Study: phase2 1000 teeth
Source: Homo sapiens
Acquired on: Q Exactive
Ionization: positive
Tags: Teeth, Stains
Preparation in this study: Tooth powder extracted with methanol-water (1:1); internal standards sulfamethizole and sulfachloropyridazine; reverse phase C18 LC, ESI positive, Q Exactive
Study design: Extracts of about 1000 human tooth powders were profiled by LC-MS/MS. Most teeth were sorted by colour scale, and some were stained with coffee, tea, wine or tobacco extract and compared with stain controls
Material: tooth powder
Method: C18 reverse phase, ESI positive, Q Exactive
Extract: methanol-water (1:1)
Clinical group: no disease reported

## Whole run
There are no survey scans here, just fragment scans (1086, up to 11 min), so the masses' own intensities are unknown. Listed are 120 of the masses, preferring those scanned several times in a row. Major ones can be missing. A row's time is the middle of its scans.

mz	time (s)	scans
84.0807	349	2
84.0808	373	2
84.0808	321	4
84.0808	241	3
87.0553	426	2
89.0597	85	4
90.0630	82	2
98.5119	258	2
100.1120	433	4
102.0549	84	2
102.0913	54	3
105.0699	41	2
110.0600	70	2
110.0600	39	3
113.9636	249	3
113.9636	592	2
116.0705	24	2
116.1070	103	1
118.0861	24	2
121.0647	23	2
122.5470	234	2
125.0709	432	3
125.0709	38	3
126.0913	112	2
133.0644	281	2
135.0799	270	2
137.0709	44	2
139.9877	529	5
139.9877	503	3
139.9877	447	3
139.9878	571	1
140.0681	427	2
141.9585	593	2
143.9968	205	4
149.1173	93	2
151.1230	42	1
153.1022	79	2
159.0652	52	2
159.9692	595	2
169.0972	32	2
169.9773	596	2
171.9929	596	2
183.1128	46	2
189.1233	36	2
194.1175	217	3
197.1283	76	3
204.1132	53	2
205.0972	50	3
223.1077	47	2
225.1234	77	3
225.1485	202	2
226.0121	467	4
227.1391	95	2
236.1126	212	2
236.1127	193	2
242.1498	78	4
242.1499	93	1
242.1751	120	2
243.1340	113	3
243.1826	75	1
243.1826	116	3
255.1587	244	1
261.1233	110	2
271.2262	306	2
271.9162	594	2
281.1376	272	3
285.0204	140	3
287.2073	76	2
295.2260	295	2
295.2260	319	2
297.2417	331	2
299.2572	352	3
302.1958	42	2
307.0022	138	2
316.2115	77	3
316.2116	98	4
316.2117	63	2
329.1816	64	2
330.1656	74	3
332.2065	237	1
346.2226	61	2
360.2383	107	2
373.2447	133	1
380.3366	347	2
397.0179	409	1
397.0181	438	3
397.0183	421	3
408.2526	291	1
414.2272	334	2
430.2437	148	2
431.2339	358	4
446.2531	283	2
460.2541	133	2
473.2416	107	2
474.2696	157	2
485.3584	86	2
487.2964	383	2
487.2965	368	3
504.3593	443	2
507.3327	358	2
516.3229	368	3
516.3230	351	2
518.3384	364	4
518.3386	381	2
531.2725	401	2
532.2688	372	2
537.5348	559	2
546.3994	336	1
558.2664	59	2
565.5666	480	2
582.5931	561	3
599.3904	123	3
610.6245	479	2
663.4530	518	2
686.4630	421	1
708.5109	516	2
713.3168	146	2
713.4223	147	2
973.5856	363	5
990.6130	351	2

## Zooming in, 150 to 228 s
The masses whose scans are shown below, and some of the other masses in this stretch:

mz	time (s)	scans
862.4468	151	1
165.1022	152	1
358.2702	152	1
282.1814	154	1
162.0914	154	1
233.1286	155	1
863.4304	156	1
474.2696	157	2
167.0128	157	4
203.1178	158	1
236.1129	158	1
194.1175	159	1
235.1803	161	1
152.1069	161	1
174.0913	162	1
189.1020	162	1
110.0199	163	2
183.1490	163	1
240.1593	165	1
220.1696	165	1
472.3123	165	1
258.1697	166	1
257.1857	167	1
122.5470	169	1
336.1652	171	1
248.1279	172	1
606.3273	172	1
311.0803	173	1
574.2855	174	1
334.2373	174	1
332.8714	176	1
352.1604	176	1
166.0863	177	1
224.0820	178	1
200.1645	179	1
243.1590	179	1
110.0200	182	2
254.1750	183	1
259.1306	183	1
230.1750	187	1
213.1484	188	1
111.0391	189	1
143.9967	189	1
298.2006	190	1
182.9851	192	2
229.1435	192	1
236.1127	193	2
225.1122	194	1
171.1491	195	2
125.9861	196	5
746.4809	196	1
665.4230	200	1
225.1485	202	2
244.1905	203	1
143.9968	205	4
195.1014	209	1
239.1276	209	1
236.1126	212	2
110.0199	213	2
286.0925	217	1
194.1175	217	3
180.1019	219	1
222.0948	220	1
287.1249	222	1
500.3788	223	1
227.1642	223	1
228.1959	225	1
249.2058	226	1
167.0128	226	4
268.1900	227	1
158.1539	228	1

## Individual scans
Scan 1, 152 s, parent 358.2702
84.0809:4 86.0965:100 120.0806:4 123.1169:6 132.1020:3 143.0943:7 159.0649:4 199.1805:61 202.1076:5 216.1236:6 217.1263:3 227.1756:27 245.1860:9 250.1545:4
Tentatively Leu-Leu-Ile, CCC(C)C(NC(=O)C(CC(C)C)NC(=O)C(N)CC(C)C)C(=O)O or a related isomer (C18H35N3O4, [M+H]+). Confidence 0.51.
Peak assignments:
  86.0965 C5H12N+
  120.0806 C8H10N+
  123.1169 C9H15+
  159.0649 C7H11O4+
  199.1805 C11H23N2O+
  202.1076 C9H16NO4+
  216.1236 C10H18NO4+
  227.1756 C12H23N2O2+
  245.1860 C12H25N2O3+

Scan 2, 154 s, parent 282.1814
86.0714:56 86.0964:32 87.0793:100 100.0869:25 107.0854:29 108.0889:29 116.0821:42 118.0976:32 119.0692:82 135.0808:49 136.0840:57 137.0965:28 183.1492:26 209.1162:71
Tentative composition C14H24N3O3+. This scan alone may not settle the call. Confidence 0.51.
Peak assignments:
  86.0714 C3H8N3+
  86.0964 C5H12N+
  100.0869 C4H10N3+
  107.0854 C8H11+
  116.0821 C4H10N3O+
  118.0976 C4H12N3O+
  135.0808 C9H11O+
  137.0965 C9H13O+
  183.1492 C10H19N2O+ (C4H5NO2 lost)
  209.1162 C10H15N3O2+•

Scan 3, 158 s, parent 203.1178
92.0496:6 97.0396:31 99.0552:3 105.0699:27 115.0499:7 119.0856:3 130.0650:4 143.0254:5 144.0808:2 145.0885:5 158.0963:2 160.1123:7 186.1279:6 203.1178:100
Composition C12H15N2O+; not identified further. Confidence 0.99.
Peak assignments:
  92.0496 C6H6N+
  97.0396 C4H5N2O+
  99.0552 C4H7N2O+
  105.0699 C8H9+ (C4H6N2O lost)
  119.0856 C9H11+ (C3H4N2O lost)
  130.0650 C9H8N+ (C3H7NO lost)
  144.0808 C10H10N+ (C2H5NO lost)
  145.0885 C10H11N+•
  158.0963 C11H12N+ (CH3NO lost)
  160.1123 C11H14N+ (HNCO lost)
  203.1178 precursor

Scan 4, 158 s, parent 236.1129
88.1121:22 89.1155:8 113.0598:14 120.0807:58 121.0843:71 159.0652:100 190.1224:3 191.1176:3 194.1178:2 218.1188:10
Composition C9H18NO6+; not identified further. This scan alone may not settle the call. Confidence 0.96.
Peak assignments:
  113.0598 C6H9O2+
  159.0652 C7H11O4+ (C2H7NO2 lost)

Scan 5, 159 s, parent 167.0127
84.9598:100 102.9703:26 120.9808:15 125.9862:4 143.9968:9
Reads as inorganic or metal-containing ion. Confidence 0.80.

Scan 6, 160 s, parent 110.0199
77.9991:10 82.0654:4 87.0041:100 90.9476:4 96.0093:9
Reads as inorganic or metal-containing ion. This scan alone may not settle the call. Confidence 0.90.

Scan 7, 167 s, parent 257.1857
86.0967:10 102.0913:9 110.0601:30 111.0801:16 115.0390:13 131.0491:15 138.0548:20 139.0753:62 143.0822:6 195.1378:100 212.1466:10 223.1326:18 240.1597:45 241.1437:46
Tentative composition C13H25N2O3+. Confidence 0.81.
Peak assignments:
  86.0967 C5H12N+
  102.0913 C5H12NO+
  110.0601 C6H8NO+
  111.0801 C7H11O+
  115.0390 C5H7O3+
  131.0491 C9H7O+
  138.0548 C7H8NO2+
  139.0753 C8H11O2+
  143.0822 C6H11N2O2+
  195.1378 C12H19O2+ (CH6N2O lost)
  240.1597 C13H22NO3+ (NH3 lost)

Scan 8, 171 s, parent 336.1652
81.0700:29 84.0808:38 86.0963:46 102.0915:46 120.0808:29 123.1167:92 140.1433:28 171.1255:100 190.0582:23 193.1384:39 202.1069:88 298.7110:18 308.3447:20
Tentative composition C14H26NO8+. This scan alone may not settle the call. Confidence 0.80.
Peak assignments:
  81.0700 C6H9+
  123.1167 C9H15+
  202.1069 C9H16NO4+

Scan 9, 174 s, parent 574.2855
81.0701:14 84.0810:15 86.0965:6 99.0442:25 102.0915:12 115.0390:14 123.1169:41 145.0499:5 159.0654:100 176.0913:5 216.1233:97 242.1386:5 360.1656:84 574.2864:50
Tentative composition C27H44NO12+. Confidence 0.78.
Peak assignments:
  81.0701 C6H9+
  84.0810 C5H10N+
  86.0965 C5H12N+
  99.0442 C5H7O2+
  102.0915 C5H12NO+
  115.0390 C5H7O3+
  123.1169 C9H15+
  145.0499 C6H9O4+
  159.0654 C7H11O4+
  176.0913 C7H14NO4+
  216.1233 C10H18NO4+
  242.1386 C12H20NO4+
  360.1656 C16H26NO8+
  574.2864 precursor

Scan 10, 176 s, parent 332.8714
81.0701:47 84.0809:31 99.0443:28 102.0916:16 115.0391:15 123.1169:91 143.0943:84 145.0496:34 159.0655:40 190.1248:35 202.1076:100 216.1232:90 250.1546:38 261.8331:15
Fragments with one fitting formula: 123.1169 C9H15+, 115.0391 C5H7O3+, 102.0916 C5H12NO+, 99.0443 C5H7O2+, 84.0809 C5H10N+, 81.0701 C6H9+. Often a marker: 84.0809 (lysine or pipecolate immonium); isomers are possible.

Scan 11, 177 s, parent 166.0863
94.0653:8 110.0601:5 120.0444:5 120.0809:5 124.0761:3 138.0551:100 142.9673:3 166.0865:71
[M+H]+ of C9H11NO2; best candidate, uncertain: benzocaine, CCOC(=O)c1ccc(N)cc1. Confidence 0.67.
Ranked candidates for C9H11NO2 [M+H]+:
  benzocaine, CCOC(=O)c1ccc(N)cc1, p=67%
  Ethyl 3-aminobenzoate, CCOC(=O)c1cccc(N)c1, p=10%
  other, p=23%
Peak assignments:
  94.0653 C6H8N+ (C3H4O2 lost)
  110.0601 C6H8NO+ (C3H4O lost)
  120.0444 C7H6NO+ (C2H6O lost)
  120.0809 C8H10N+ (CH2O2 lost)
  138.0551 C7H8NO2+ (C2H4 lost)
  166.0865 precursor

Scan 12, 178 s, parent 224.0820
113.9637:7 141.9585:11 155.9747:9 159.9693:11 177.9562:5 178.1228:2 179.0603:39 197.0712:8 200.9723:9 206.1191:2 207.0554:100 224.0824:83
Likely phenazine-1-carboxamide, NC(=O)c1cccc2nc3ccccc3nc12 (C13H9N3O, [M+H]+). Confidence 0.86.
Ranked candidates for C13H9N3O [M+H]+:
  phenazine-1-carboxamide, NC(=O)c1cccc2nc3ccccc3nc12, p=86%
  other, p=14%
Peak assignments:
  179.0603 C12H7N2+ (CH3NO lost)
  197.0712 C12H9N2O+ (HCN lost)
  207.0554 C13H7N2O+ (NH3 lost)
  224.0824 precursor

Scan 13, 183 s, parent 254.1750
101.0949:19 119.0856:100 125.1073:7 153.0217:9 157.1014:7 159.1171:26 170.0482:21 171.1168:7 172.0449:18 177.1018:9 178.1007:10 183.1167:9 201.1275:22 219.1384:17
Likely formula C14H20O3 ([M+NH4]+, ion C14H24NO3+). Confidence 0.76.
Peak assignments:
  119.0856 C9H11+
  157.1014 C12H13+
  159.1171 C12H15+
  171.1168 C13H15+
  183.1167 C14H15+
  201.1275 C14H17O+ (2 H2O + NH3 lost)
  219.1384 C14H19O2+ (H2O + NH3 lost)

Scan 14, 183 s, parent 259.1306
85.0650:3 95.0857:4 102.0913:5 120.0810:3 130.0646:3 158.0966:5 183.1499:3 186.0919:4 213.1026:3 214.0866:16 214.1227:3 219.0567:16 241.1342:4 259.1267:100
Comes out with scan 13, and together they fit one molecule, C14H20O3, as [M+NH4]+ there and [M+Na]+ here. From this scan alone: Fragments with one fitting formula: 120.0810 C8H10N+, 102.0913 C5H12NO+, 95.0857 C7H11+, 85.0650 C5H9O+. Often a marker: 120.0810 (phenylalanine immonium); isomers are possible.

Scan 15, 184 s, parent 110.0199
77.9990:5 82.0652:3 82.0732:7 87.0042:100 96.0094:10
Reads as inorganic or metal-containing ion. Confidence 0.92.

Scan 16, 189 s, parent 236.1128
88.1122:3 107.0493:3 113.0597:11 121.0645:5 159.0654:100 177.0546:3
Likely triacetin, CC(=O)OCC(COC(C)=O)OC(C)=O (C9H14O6, [M+NH4]+). Confidence 0.90.
Ranked candidates for C9H14O6 [M+NH4]+:
  triacetin, CC(=O)OCC(COC(C)=O)OC(C)=O, p=90%
  other, p=10%
Peak assignments:
  113.0597 C6H9O2+
  121.0645 C8H9O+
  159.0654 C7H11O4+ (C2H7NO2 lost)

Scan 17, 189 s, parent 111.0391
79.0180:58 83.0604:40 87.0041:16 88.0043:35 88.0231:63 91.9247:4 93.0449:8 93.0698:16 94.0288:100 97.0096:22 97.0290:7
No confident match or formula.

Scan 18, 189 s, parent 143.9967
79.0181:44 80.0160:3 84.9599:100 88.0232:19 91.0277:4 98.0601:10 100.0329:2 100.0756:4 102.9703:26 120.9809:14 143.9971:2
Probably not a sample metabolite as such: calcium adduct ion, CaC3H6NO3+. Confidence 0.58.

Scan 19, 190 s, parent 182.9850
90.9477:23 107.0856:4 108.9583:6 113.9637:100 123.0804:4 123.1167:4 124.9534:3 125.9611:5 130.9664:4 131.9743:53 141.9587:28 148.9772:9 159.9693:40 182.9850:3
Reads as inorganic or metal-containing ion. Confidence 0.80.

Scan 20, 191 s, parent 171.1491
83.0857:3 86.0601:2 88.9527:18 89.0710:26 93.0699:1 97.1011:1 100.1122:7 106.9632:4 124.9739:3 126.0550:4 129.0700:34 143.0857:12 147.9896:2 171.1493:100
Tentative composition C9H19N2O+.

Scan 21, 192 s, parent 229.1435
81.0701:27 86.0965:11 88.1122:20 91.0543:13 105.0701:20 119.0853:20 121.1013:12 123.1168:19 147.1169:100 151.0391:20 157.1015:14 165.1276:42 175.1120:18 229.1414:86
Precursor loses 3 H2O to 175.1120, CH2O2 + H2O to 165.1276. Fragments with one fitting formula: 165.1276 C11H17O+, 123.1168 C9H15+, 121.1013 C9H13+, 88.1122 C5H14N+, 86.0965 C5H12N+, 81.0701 C6H9+.

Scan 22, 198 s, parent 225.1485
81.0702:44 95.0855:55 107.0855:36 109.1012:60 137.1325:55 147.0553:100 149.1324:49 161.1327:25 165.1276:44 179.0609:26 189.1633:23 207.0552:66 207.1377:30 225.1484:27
Composition C13H21O3+; not identified further. Confidence 1.00.
Peak assignments:
  81.0702 C6H9+
  95.0855 C7H11+
  107.0855 C8H11+
  109.1012 C8H13+
  137.1325 C10H17+ (C3H4O3 lost)
  149.1324 C11H17+ (C2H4O3 lost)
  161.1327 C12H17+ (CH2O2 + H2O lost)
  165.1276 C11H17O+ (C2H4O2 lost)
  207.1377 C13H19O2+ (H2O lost)
  225.1484 precursor

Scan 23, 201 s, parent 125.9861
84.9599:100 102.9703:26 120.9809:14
Probably not a sample metabolite as such: calcium adduct ion, CaC3H4NO2+. Confidence 0.65.

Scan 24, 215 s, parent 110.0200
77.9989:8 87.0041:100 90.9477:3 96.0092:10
Reads as inorganic or metal-containing ion. Confidence 0.92.

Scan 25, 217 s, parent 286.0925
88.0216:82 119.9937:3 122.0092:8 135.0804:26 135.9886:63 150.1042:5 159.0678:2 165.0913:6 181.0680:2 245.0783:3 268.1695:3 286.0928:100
Formula candidates: C13H20NO2S2+ 0.28.

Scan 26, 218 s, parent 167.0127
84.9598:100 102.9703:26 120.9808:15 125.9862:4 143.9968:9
Reads as inorganic or metal-containing ion. Confidence 0.80.

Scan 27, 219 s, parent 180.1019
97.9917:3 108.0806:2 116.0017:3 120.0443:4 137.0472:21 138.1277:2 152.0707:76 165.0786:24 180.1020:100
[M+H]+ of C10H13NO2; best candidate, uncertain: ethyl 4-(methylamino)benzoate, CCOC(=O)c1ccc(NC)cc1. Confidence 0.54. Class: Benzene and substituted derivatives.
Ranked candidates for C10H13NO2 [M+H]+:
  ethyl 4-(methylamino)benzoate, CCOC(=O)c1ccc(NC)cc1, p=54%
  other, p=46%
Peak assignments:
  120.0443 C7H6NO+ (C3H8O lost)
  137.0472 C7H7NO2+•
  152.0707 C8H10NO2+ (C2H4 lost)
  165.0786 C9H11NO2+•
  180.1020 precursor

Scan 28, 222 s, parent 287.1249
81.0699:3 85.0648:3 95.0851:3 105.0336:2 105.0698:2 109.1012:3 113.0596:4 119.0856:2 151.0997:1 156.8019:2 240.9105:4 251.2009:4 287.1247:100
Tentative composition C15H20NaO4+. This scan alone may not settle the call. Confidence 0.78.
Peak assignments:
  81.0699 C6H9+
  85.0648 C5H9O+
  95.0851 C7H11+
  105.0336 C7H5O+
  105.0698 C8H9+
  109.1012 C8H13+
  113.0596 C6H9O2+
  119.0856 C9H11+
  287.1247 precursor

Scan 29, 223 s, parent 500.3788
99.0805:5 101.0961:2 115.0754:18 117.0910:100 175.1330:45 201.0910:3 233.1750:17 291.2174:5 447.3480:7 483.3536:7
Likely PPG (8), CC(O)COC(C)COC(C)COC(C)COC(C)COC(C)COC(C)COC(C)CO (C24H50O9, [M+NH4]+). Confidence 0.77. Class: Organooxygen compounds.
Ranked candidates for C24H50O9 [M+NH4]+:
  PPG (8), CC(O)COC(C)COC(C)COC(C)COC(C)COC(C)COC(C)COC(C)CO, p=77%
  OCCCOCCCOCCCOCCCOCCCOCCCOCCCOCCCO, p=5%
  CC(O)COC(C)COC(C)COC(C)COCC(C)OCC(C)OCC(C)OCC(C)O, p=4%
  other, p=14%
Peak assignments:
  99.0805 C6H11O+
  115.0754 C6H11O2+
  117.0910 C6H13O2+
  175.1330 C9H19O3+
  233.1750 C12H25O4+
  483.3536 C24H51O9+ (NH3 lost)

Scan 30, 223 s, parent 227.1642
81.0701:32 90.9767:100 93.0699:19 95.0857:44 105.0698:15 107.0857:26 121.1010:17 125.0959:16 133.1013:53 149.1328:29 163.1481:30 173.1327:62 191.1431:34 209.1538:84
Likely formula C13H22O3 ([M+H]+, ion C13H23O3+). Confidence 0.87.
Ranked candidates for C13H22O3 [M+H]+:
  tridecane-2,7,12-trione, CC(=O)CCCCC(=O)CCCCC(C)=O, p=21%
  other, p=79%
Peak assignments:
  81.0701 C6H9+
  93.0699 C7H9+
  95.0857 C7H11+
  105.0698 C8H9+
  107.0857 C8H11+
  121.1010 C9H13+
  125.0959 C8H13O+
  133.1013 C10H13+
  149.1328 C11H17+ (C2H6O3 lost)
  163.1481 C12H19+ (CH2O2 + H2O lost)
  173.1327 C13H17+ (3 H2O lost)
  191.1431 C13H19O+ (2 H2O lost)
  209.1538 C13H21O2+ (H2O lost)

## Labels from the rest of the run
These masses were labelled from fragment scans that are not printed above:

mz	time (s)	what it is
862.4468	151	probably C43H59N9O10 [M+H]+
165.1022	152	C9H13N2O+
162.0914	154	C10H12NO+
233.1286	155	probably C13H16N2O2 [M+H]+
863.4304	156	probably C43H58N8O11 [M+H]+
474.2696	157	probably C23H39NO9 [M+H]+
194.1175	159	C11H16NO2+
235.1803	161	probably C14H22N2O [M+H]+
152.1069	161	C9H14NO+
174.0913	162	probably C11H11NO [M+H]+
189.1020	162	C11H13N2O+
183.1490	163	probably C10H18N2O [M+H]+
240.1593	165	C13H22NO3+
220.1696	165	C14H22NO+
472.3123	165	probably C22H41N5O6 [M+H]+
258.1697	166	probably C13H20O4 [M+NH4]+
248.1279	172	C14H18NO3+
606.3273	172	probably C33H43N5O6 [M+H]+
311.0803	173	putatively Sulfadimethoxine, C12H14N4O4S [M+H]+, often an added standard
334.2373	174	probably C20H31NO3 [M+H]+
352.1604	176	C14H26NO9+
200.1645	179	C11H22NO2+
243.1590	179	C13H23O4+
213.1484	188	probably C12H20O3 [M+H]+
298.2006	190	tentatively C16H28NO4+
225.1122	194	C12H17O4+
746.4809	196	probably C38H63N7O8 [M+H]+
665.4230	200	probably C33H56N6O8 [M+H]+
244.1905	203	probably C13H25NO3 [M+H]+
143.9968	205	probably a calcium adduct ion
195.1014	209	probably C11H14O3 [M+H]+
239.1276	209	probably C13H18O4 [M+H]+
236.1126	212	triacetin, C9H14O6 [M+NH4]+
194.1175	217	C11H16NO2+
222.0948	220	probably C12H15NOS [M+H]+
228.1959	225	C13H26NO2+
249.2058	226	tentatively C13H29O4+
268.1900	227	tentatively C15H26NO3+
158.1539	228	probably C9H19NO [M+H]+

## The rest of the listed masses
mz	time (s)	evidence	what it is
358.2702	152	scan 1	tentatively Leu-Leu-Ile or an isomer, C18H35N3O4 [M+H]+
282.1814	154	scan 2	tentatively C14H24N3O3+
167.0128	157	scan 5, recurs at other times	probably an inorganic or metal-containing ion (perhaps background, or a peak's tail)
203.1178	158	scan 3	C12H15N2O+
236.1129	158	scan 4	probably C9H18NO6+
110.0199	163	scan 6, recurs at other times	probably an inorganic or metal-containing ion (perhaps background, or a peak's tail)
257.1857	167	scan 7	tentatively C13H25N2O3+
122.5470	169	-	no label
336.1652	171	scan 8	tentatively C14H26NO8+
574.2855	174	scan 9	tentatively C27H44NO12+
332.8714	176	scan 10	no label
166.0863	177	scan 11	tentatively benzocaine, C9H11NO2 [M+H]+
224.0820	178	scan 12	likely phenazine-1-carboxamide, C13H9N3O [M+H]+
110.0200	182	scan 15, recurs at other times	probably an inorganic or metal-containing ion (perhaps background, or a peak's tail)
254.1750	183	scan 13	probably C14H20O3 [M+NH4]+
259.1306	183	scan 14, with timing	probably [M+Na]+ of the molecule that gives 254.1750 (C14H20O3)
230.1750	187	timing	probably [M+NH4]+ of the molecule that gives 213.1484 (C12H20O3)
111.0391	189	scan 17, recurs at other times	no label (perhaps background, or a peak's tail)
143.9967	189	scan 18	probably a calcium adduct ion
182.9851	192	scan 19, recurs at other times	probably an inorganic or metal-containing ion (perhaps background, or a peak's tail)
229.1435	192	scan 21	no label
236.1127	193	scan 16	likely triacetin, C9H14O6 [M+NH4]+
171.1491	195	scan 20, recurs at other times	tentatively C9H19N2O+ (perhaps background, or a peak's tail)
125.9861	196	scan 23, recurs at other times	probably a calcium adduct ion (perhaps background, or a peak's tail)
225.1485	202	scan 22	C13H21O3+
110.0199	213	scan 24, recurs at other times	probably an inorganic or metal-containing ion (perhaps background, or a peak's tail)
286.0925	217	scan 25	no label
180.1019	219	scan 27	tentatively ethyl 4-(methylamino)benzoate, C10H13NO2 [M+H]+
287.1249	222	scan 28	tentatively C15H20NaO4+
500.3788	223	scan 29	likely PPG (8), C24H50O9 [M+NH4]+, usually a lab contaminant
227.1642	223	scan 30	probably C13H22O3 [M+H]+
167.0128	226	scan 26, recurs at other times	probably an inorganic or metal-containing ion (perhaps background, or a peak's tail)

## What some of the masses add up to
- At 183 s, 2 masses probably come from one molecule, C14H20O3: 254.1750 [M+NH4]+ and 259.1306 [M+Na]+.
- At 188 s, 2 masses probably come from one molecule, C12H20O3: 213.1484 [M+H]+ and 230.1750 [M+NH4]+.